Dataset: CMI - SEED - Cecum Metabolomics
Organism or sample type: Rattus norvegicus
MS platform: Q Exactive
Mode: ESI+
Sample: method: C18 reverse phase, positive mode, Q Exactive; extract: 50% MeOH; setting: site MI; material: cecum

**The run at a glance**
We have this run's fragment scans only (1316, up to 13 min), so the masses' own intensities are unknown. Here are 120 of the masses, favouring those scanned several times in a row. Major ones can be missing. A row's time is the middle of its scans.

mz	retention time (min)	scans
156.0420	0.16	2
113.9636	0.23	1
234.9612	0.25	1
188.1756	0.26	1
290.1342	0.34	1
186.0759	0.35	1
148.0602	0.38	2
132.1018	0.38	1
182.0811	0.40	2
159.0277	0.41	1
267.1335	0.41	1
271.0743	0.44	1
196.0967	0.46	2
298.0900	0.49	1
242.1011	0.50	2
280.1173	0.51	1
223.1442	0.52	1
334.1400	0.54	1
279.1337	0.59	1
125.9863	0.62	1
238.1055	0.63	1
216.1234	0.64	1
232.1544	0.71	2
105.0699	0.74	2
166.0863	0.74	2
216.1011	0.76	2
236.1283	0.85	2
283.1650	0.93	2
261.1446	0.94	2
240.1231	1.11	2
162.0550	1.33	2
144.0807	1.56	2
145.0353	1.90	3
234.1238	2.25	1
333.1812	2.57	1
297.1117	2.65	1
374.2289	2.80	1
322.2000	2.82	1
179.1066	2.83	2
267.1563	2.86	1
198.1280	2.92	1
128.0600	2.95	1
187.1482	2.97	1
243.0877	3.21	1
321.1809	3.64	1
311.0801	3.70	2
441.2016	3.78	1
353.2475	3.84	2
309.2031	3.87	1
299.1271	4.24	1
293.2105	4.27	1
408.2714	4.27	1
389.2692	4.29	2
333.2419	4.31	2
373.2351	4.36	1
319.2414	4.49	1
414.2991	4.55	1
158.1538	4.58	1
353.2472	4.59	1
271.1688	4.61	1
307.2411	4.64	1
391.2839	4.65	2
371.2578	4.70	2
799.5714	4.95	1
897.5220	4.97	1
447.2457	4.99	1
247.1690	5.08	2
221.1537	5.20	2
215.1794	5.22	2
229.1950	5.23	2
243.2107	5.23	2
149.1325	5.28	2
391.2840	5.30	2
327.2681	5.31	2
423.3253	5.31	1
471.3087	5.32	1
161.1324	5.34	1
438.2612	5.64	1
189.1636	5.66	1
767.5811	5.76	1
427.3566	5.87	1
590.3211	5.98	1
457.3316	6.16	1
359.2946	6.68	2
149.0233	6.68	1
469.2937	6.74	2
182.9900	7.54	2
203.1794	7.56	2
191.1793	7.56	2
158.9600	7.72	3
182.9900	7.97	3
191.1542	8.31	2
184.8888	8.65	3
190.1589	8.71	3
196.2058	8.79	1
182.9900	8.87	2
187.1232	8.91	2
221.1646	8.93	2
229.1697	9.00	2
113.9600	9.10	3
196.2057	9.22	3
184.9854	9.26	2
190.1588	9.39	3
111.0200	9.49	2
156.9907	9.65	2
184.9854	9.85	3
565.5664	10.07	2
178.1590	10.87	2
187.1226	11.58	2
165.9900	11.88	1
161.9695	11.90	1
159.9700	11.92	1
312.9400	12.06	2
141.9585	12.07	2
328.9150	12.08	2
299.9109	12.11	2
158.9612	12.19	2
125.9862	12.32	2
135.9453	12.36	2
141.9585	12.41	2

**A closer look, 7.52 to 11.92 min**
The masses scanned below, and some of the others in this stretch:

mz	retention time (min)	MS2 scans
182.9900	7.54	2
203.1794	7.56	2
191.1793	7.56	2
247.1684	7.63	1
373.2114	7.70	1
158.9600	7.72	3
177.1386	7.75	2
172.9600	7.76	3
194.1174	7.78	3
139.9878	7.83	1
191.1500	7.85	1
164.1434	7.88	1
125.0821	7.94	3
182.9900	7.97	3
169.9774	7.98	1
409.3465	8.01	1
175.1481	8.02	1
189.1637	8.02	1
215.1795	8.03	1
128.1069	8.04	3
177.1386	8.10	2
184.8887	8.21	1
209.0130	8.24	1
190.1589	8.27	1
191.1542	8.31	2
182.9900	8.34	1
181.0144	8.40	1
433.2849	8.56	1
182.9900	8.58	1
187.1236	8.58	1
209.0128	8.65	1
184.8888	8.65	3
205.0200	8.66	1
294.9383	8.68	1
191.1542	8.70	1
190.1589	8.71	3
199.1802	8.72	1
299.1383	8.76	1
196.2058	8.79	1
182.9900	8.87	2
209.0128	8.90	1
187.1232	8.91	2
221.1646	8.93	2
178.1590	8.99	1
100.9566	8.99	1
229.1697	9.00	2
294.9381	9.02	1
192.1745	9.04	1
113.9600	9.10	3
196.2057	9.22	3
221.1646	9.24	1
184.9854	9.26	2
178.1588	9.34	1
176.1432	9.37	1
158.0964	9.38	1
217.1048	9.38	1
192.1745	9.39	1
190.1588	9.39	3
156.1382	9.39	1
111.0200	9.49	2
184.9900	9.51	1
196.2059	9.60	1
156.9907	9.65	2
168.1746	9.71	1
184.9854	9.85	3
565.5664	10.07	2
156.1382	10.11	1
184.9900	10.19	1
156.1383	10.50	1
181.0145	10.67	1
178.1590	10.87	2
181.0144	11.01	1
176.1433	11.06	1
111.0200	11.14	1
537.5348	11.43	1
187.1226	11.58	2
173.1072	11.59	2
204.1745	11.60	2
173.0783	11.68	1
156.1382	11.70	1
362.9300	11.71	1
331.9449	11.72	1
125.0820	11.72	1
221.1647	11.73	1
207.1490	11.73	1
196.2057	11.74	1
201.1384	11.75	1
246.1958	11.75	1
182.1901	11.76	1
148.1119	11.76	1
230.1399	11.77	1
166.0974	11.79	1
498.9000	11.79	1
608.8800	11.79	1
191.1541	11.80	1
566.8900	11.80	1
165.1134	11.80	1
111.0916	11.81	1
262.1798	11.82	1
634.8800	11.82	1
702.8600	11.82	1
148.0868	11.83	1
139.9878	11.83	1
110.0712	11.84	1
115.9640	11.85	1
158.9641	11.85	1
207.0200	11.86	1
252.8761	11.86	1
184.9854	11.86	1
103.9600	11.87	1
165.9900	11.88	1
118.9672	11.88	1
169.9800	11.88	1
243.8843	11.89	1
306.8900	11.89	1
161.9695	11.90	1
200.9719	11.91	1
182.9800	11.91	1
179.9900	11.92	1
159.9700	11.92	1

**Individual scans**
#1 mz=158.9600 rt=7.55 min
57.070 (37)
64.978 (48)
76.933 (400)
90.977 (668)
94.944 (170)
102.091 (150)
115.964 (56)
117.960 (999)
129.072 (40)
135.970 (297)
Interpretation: Likely inorganic or metal-containing ion. Estimated probability 0.80.

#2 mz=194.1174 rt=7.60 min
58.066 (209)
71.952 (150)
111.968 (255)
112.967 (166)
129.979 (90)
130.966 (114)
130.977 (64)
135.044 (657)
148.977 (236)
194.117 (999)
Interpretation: C11H16NO2+; most likely C11H16NO2 as [M]+. No structure assigned.

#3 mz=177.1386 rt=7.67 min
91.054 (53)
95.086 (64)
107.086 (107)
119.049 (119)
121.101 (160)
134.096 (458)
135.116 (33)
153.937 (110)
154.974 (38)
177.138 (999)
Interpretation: C11H17N2+; most likely C11H16N2 as [M+H]+. No structure assigned. Estimated probability 0.88.
Fragment ions:
- 91.054 = C7H7+ (loss of C4H10N2)
- 95.086 = C7H11+ (loss of C4H6N2)
- 107.086 = C8H11+ (loss of C3H6N2)
- 121.101 = C9H13+ (loss of C2H4N2)
- 134.096 = C9H12N+ (loss of C2H5N)
- 135.116 = C10H15+ (loss of CH2N2)
- 177.138 = precursor
Structure candidates for C11H16N2 [M+H]+, most likely first:
- 1-(3-Methylphenyl)piperazine, Cc1cccc(N2CCNCC2)c1, p=0.10
- 1-(4-methylphenyl)piperazine, Cc1ccc(N2CCNCC2)cc1, p=0.06
- Ortho-Methylphenylpiperazine, Cc1ccccc1N1CCNCC1, p=0.04
- something else, p=0.80

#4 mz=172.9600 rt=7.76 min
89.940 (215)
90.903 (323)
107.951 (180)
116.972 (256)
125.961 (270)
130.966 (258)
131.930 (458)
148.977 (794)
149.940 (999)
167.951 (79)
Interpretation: Likely inorganic or metal-containing ion. Estimated probability 0.80.

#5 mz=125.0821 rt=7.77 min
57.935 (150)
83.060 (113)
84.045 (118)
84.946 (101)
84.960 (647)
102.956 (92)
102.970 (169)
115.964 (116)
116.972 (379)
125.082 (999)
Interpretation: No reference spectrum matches. No formula scored well. By mass alone: 84.045 C4H6NO+, 83.060 C4H7N2+. Possible markers: 84.045 (glutamate or glutamine fragment).

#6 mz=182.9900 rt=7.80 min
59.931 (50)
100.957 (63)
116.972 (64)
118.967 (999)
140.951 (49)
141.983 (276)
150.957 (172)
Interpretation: Likely inorganic or metal-containing ion. Estimated probability 0.80.

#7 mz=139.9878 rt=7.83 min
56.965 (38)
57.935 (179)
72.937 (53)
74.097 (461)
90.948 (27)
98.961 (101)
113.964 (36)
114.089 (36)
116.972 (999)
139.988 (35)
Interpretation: Likely inorganic or metal-containing ion. A better scan would help confirm this. Estimated probability 0.78.

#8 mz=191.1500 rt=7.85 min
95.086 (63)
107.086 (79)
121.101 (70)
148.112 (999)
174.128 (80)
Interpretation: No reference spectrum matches. No formula scored well. By mass alone: 95.086 C7H11+.

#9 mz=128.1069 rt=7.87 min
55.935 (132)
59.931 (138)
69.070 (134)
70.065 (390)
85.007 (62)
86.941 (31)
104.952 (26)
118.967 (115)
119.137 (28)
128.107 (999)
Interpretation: Ion formula C7H14NO+; adduct and structure open. Estimated probability 0.96.
Fragment ions:
- 69.070 = C5H9+ (loss of C2H5NO)
- 70.065 = C4H8N+ (loss of C3H6O)
- 128.107 = precursor

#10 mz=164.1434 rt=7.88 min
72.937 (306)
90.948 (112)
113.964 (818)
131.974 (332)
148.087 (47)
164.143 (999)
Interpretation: Likely inorganic or metal-containing ion. Estimated probability 0.80.

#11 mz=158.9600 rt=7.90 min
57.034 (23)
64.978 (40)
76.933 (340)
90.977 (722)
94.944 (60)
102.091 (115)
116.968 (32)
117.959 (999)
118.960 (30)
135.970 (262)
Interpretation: Likely inorganic or metal-containing ion. Estimated probability 0.80.

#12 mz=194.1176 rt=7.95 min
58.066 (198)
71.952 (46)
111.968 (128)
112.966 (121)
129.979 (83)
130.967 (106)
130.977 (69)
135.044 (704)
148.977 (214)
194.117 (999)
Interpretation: C11H16NO2+; most likely C11H16NO2 as [M]+. No structure assigned. Estimated probability 0.75.
Fragment ions:
- 58.066 = C3H8N+
- 135.044 = C8H7O2+ (loss of C3H9N)
- 194.117 = precursor
Structure candidates for C11H16NO2 [M]+, most likely first:
- (4-carboxyphenyl)methyl-trimethylazanium, C[N+](C)(C)Cc1ccc(C(=O)O)cc1, p=0.53
- something else, p=0.47

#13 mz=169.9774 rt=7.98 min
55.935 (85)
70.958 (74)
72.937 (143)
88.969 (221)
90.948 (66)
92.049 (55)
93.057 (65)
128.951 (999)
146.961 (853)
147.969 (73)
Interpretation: Likely inorganic or metal-containing ion. Estimated probability 0.80.

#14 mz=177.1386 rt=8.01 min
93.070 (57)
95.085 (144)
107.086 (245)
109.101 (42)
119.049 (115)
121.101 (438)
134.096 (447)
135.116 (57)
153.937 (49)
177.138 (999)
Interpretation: C11H17N2+; most likely C11H16N2 as [M+H]+. No structure assigned. Estimated probability 0.88.
Fragment ions:
- 93.070 = C7H9+ (loss of C4H8N2)
- 95.085 = C7H11+ (loss of C4H6N2)
- 107.086 = C8H11+ (loss of C3H6N2)
- 109.101 = C8H13+ (loss of C3H4N2)
- 121.101 = C9H13+ (loss of C2H4N2)
- 134.096 = C9H12N+ (loss of C2H5N)
- 135.116 = C10H15+ (loss of CH2N2)
- 177.138 = precursor
Structure candidates for C11H16N2 [M+H]+, most likely first:
- 1-(3-Methylphenyl)piperazine, Cc1cccc(N2CCNCC2)c1, p=0.10
- 1-(4-methylphenyl)piperazine, Cc1ccc(N2CCNCC2)cc1, p=0.06
- Ortho-Methylphenylpiperazine, Cc1ccccc1N1CCNCC1, p=0.04
- something else, p=0.80

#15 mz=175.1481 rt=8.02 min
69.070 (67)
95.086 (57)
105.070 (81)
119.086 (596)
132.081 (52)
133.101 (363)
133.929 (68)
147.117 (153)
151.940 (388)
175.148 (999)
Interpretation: Ion formula C13H19+; adduct and structure open. Estimated probability 1.00.
Fragment ions:
- 69.070 = C5H9+
- 95.086 = C7H11+ (loss of C6H8)
- 105.070 = C8H9+ (loss of C5H10)
- 119.086 = C9H11+ (loss of C4H8)
- 133.101 = C10H13+ (loss of C3H6)
- 147.117 = C11H15+ (loss of C2H4)
- 175.148 = precursor

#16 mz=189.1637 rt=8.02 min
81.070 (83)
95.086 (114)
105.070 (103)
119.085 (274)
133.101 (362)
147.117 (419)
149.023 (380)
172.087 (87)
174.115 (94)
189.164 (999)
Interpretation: Ion formula C14H21+; adduct and structure open. Estimated probability 1.00.
Fragment ions:
- 81.070 = C6H9+
- 95.086 = C7H11+ (loss of C7H10)
- 105.070 = C8H9+ (loss of C6H12)
- 119.085 = C9H11+ (loss of C5H10)
- 133.101 = C10H13+ (loss of C4H8)
- 147.117 = C11H15+ (loss of C3H6)
- 189.164 = precursor
Structure candidates for C14H22O [M+H-H2O]+, most likely first:
- C=C(C)C1CCC2(C)CCC(O)C=C2C1, p=0.04
- CC1=CC2(C=CC(C)O2)C(C(C)C)CC1, p=0.03
- 7,7-dimethyl-6-methylidenetricyclo[6.2.1.01,5]undecan-3-ol, C=C1C2CC(O)CC23CCC(C3)C1(C)C, p=0.03
- something else, p=0.90

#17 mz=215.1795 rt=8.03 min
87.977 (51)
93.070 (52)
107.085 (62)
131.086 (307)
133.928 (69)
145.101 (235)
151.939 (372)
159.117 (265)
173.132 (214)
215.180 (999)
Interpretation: Ion formula C16H23+; adduct and structure open. Estimated probability 1.00.
Fragment ions:
- 93.070 = C7H9+
- 107.085 = C8H11+
- 131.086 = C10H11+ (loss of C6H12)
- 145.101 = C11H13+ (loss of C5H10)
- 159.117 = C12H15+ (loss of C4H8)
- 173.132 = C13H17+ (loss of C3H6)
- 215.180 = precursor

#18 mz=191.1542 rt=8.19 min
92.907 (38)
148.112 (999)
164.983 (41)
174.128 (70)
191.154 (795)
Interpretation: C12H19N2+; most likely C12H18N2 as [M+H]+. No structure assigned. Estimated probability 0.91.
Fragment ions:
- 148.112 = C10H14N+ (loss of C2H5N)
- 174.128 = C12H16N+ (loss of NH3)
- 191.154 = precursor
Structure candidates for C12H18N2 [M+H]+, most likely first:
- 1-(2,3-dimethylphenyl)piperazine, Cc1cccc(N2CCNCC2)c1C, p=0.22
- 1-(3,4-dimethylphenyl)piperazine, Cc1ccc(N2CCNCC2)cc1C, p=0.13
- 1-(3,5-dimethylphenyl)piperazine, Cc1cc(C)cc(N2CCNCC2)c1, p=0.12
- something else, p=0.53

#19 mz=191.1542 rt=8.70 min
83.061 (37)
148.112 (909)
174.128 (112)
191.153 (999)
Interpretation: C12H19N2+; most likely C12H18N2 as [M+H]+. No structure assigned. Estimated probability 0.95.
Fragment ions:
- 83.061 = C4H7N2+
- 148.112 = C10H14N+ (loss of C2H5N)
- 174.128 = C12H16N+ (loss of NH3)
- 191.153 = precursor
Structure candidates for C12H18N2 [M+H]+, most likely first:
- 1-(2,3-dimethylphenyl)piperazine, Cc1cccc(N2CCNCC2)c1C, p=0.22
- 1-(3,4-dimethylphenyl)piperazine, Cc1ccc(N2CCNCC2)cc1C, p=0.12
- 1-(3,5-dimethylphenyl)piperazine, Cc1cc(C)cc(N2CCNCC2)c1, p=0.12
- something else, p=0.54

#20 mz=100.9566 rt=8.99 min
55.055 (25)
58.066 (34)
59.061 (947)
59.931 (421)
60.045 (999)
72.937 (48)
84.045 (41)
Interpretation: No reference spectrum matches. No formula scored well.

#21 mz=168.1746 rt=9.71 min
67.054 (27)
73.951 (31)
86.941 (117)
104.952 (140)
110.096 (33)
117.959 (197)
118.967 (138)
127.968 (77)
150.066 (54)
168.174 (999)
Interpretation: Likely inorganic or metal-containing ion. Estimated probability 0.80.

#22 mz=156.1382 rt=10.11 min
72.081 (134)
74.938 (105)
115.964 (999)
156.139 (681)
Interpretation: Tentative composition C9H18NO+. A better scan would help confirm this.

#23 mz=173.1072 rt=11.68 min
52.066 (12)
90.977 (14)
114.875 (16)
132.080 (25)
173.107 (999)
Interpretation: Ion formula C11H13N2+; adduct and structure open.

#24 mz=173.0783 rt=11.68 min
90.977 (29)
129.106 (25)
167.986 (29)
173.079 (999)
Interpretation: Likely inorganic or metal-containing ion. A better scan would help confirm this. Estimated probability 0.77.

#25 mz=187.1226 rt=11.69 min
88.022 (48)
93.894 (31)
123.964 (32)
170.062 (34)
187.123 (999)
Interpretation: Tentative composition C12H15N2+. A better scan would help confirm this.

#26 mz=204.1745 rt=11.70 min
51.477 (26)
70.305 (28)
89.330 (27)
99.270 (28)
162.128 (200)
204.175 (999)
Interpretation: Ion formula C14H22N+; adduct and structure open. A better scan would help confirm this. Estimated probability 0.98.
Fragment ions:
- 162.128 = C11H16N+ (loss of C3H6)
- 204.175 = precursor

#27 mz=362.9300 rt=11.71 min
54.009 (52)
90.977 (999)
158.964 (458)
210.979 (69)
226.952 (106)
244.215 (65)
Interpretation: Likely salt cluster ion. Estimated probability 0.97.

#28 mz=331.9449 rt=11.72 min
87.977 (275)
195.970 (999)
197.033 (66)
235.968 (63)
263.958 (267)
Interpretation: Likely inorganic or metal-containing ion. Estimated probability 0.80.

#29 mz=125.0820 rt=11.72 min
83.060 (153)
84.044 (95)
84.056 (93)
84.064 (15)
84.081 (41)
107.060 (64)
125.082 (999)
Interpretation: Tentative composition C5H9N4+. Estimated probability 0.88.
Fragment ions:
- 83.060 = C4H7N2+ (loss of CH2N2)
- 84.056 = C3H6N3+ (loss of C2H3N)
- 125.082 = precursor

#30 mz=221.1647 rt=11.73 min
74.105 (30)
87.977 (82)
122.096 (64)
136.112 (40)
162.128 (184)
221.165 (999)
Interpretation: C13H21N2O+; most likely C13H20N2O as [M+H]+. No structure assigned. Estimated probability 0.89.
Fragment ions:
- 122.096 = C8H12N+ (loss of C5H9NO)
- 136.112 = C9H14N+ (loss of C4H7NO)
- 162.128 = C11H16N+ (loss of C2H5NO)
- 221.165 = precursor

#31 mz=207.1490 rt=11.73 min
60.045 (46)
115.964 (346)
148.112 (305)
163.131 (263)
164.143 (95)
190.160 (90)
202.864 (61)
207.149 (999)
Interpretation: Tentative composition C12H19N2O+.

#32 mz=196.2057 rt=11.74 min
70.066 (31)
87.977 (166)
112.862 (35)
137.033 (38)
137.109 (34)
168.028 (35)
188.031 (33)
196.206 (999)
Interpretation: Likely inorganic or metal-containing ion. A better scan would help confirm this. Estimated probability 0.78.

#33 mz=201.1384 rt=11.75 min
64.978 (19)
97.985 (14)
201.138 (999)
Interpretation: Tentative composition C13H17N2+. A better scan would help confirm this.

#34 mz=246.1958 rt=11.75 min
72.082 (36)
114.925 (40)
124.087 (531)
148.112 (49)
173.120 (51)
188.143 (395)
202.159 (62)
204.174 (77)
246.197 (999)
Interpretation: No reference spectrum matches. Candidate ion formulas, none certain: C15H24N3+, score 0.73. Under C15H24N3+: fragment formulas: 204.174 C14H22N+, 202.159 C14H20N+, 188.143 C13H18N+, 148.112 C10H14N+, 124.087 C6H10N3+, 72.082 C4H10N+.

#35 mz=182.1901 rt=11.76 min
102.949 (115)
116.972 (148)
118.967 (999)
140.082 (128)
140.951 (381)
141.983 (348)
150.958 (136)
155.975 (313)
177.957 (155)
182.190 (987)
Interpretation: Ion formula C12H24N+; adduct and structure open. A better scan would help confirm this. Much of the strong signal is not assigned to this ion.

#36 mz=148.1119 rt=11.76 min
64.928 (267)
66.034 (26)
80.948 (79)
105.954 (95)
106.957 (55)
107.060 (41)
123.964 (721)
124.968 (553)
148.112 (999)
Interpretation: Ion formula C10H14N+; adduct and structure open. Possibly formed in the source. Much of the strong signal is not assigned to this ion.

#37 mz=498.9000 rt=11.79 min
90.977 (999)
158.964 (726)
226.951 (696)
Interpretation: Likely salt cluster ion. Estimated probability 0.96.

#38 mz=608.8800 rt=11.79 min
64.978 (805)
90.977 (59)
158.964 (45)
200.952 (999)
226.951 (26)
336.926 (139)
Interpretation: Likely inorganic or metal-containing ion. Estimated probability 0.80.

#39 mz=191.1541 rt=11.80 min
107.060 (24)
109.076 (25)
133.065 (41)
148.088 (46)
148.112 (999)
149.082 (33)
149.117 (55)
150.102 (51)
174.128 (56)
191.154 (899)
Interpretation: C12H19N2+; most likely C12H18N2 as [M+H]+. No structure assigned. Estimated probability 0.86.
Fragment ions:
- 148.112 = C10H14N+ (loss of C2H5N)
- 174.128 = C12H16N+ (loss of NH3)
- 191.154 = precursor

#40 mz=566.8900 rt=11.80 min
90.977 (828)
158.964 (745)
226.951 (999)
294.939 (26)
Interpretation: Likely salt cluster ion. Estimated probability 0.80.

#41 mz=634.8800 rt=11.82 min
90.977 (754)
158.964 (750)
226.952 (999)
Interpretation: Likely salt cluster ion. Estimated probability 0.80.

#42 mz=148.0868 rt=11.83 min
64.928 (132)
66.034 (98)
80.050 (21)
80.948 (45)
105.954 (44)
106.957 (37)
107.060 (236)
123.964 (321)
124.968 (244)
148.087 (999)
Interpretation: Tentative composition C8H10N3+. Possibly formed in the source.

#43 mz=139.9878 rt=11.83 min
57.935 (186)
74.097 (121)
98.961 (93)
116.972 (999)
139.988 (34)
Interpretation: Likely inorganic or metal-containing ion. A better scan would help confirm this. Estimated probability 0.78.

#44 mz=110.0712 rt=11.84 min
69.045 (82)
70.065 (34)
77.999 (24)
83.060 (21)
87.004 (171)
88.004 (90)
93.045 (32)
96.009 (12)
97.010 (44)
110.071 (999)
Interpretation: Ion formula C5H8N3+; adduct and structure open. A better scan would help confirm this.

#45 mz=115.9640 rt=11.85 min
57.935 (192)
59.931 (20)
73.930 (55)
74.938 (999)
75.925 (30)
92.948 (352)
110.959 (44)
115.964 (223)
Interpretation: Likely inorganic or metal-containing ion. Estimated probability 0.80.

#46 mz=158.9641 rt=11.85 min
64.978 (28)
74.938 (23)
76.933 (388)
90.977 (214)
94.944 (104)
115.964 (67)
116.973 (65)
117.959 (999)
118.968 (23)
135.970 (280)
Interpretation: Likely salt cluster ion. Estimated probability 0.80.

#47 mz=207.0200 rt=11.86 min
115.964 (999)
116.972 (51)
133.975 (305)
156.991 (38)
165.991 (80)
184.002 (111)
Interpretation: Likely inorganic or metal-containing ion. A better scan would help confirm this. Estimated probability 0.78.

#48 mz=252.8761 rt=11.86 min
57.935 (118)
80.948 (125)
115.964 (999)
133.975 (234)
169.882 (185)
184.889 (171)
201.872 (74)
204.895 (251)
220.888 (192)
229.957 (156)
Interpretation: Likely inorganic or metal-containing ion. Estimated probability 0.80.

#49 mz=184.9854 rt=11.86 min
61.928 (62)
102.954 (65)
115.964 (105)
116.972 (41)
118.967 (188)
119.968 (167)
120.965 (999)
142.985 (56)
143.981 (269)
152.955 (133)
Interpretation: Likely inorganic or metal-containing ion. Estimated probability 0.80.

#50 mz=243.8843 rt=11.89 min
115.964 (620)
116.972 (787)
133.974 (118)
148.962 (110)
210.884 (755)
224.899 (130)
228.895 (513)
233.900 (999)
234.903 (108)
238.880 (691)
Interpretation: Likely inorganic or metal-containing ion. Estimated probability 0.80.

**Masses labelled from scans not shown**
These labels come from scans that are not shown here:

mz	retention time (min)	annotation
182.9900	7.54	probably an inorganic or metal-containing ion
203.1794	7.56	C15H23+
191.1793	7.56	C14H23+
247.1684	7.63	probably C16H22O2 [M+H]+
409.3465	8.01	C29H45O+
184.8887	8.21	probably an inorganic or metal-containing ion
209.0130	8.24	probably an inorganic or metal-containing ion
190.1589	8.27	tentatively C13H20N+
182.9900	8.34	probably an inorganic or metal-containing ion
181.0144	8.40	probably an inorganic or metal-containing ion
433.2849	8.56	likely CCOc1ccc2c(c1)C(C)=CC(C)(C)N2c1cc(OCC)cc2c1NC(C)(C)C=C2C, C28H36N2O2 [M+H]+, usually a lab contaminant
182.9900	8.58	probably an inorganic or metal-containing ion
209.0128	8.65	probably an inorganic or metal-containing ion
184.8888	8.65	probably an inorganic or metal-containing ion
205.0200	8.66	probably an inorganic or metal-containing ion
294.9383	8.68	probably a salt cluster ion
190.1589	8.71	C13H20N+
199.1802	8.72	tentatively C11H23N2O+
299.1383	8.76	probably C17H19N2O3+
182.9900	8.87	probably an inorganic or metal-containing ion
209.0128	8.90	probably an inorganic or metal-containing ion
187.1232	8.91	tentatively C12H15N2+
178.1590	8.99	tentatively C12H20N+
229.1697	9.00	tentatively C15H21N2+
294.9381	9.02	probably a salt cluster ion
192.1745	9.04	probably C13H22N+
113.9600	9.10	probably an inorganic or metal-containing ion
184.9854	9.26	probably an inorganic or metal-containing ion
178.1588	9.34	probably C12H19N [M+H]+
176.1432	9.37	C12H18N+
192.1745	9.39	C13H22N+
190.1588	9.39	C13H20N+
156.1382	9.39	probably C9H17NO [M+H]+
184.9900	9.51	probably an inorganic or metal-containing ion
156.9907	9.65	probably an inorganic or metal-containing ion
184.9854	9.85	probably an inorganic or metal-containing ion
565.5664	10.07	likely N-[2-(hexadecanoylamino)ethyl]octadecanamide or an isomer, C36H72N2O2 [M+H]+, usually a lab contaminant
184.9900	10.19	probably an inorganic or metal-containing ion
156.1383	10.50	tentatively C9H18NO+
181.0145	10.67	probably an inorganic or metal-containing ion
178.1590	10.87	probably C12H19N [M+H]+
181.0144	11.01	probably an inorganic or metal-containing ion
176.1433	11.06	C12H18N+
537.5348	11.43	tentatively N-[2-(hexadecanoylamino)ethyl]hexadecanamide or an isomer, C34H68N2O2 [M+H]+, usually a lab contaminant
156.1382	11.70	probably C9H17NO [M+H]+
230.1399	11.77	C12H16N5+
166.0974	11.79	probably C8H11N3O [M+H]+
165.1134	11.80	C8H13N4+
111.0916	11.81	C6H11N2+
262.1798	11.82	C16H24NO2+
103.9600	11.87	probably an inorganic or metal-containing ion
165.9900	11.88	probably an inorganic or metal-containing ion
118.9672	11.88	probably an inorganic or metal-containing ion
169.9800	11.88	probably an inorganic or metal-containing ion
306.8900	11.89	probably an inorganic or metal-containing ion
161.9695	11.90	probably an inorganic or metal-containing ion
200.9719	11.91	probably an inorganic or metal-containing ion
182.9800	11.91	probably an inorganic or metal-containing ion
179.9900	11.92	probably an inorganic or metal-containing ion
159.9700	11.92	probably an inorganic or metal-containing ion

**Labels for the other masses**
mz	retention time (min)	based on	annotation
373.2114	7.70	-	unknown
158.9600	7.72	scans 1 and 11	probably an inorganic or metal-containing ion
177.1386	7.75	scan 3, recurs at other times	probably C11H16N2 [M+H]+ (perhaps background, or a peak's tail)
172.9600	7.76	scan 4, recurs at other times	probably an inorganic or metal-containing ion (perhaps background, or a peak's tail)
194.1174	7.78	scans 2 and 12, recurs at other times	probably C11H16NO2 [M]+ (perhaps background, or a peak's tail)
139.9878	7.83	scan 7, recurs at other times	probably an inorganic or metal-containing ion (perhaps background, or a peak's tail)
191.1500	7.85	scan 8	unknown
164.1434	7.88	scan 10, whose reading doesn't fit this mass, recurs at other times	unknown (perhaps background, or a peak's tail)
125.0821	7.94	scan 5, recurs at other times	unknown (perhaps background, or a peak's tail)
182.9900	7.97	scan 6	probably an inorganic or metal-containing ion
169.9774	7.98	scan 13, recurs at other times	probably an inorganic or metal-containing ion (perhaps background, or a peak's tail)
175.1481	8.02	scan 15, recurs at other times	C13H19+ (perhaps background, or a peak's tail)
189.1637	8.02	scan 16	C14H21+
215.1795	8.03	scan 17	C16H23+
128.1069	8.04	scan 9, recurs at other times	C7H14NO+ (perhaps background, or a peak's tail)
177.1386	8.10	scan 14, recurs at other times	probably C11H16N2 [M+H]+ (perhaps background, or a peak's tail)
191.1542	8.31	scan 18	probably C12H18N2 [M+H]+
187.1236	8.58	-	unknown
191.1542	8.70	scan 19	probably C12H18N2 [M+H]+
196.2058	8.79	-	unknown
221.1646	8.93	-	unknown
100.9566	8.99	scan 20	unknown
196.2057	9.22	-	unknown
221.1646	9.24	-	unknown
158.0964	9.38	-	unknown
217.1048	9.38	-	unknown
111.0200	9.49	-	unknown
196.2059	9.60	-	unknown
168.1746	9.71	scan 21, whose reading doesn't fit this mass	unknown
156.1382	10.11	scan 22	tentatively C9H18NO+
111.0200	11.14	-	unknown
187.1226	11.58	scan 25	tentatively C12H15N2+
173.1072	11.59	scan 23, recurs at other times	probably C11H13N2+ (perhaps background, or a peak's tail)
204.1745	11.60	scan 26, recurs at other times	probably C14H22N+ (perhaps background, or a peak's tail)
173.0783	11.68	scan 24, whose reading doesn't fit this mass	unknown
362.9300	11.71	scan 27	probably a salt cluster ion
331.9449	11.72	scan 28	probably an inorganic or metal-containing ion
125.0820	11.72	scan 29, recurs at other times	tentatively C5H9N4+ (perhaps background, or a peak's tail)
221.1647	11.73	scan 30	probably C13H20N2O [M+H]+
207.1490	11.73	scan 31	tentatively C12H19N2O+
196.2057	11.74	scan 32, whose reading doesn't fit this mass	unknown
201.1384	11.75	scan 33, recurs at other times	tentatively C13H17N2+ (perhaps background, or a peak's tail)
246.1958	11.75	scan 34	unknown
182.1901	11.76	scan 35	probably C12H24N+ (the spectrum may be mixed)
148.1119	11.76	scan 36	probably C10H14N+ (the spectrum may be mixed)
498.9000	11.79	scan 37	probably a salt cluster ion
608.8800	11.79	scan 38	probably an inorganic or metal-containing ion
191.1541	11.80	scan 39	probably C12H18N2 [M+H]+
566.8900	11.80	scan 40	probably a salt cluster ion
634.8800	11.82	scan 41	probably a salt cluster ion
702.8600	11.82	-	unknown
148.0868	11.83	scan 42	tentatively C8H10N3+
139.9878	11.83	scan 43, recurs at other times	probably an inorganic or metal-containing ion (perhaps background, or a peak's tail)
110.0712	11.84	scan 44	probably C5H8N3+
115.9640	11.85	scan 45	probably an inorganic or metal-containing ion
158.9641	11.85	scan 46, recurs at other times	probably a salt cluster ion (perhaps background, or a peak's tail)
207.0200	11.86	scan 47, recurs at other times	probably an inorganic or metal-containing ion (perhaps background, or a peak's tail)
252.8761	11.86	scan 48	probably an inorganic or metal-containing ion
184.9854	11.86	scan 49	probably an inorganic or metal-containing ion
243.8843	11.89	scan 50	probably an inorganic or metal-containing ion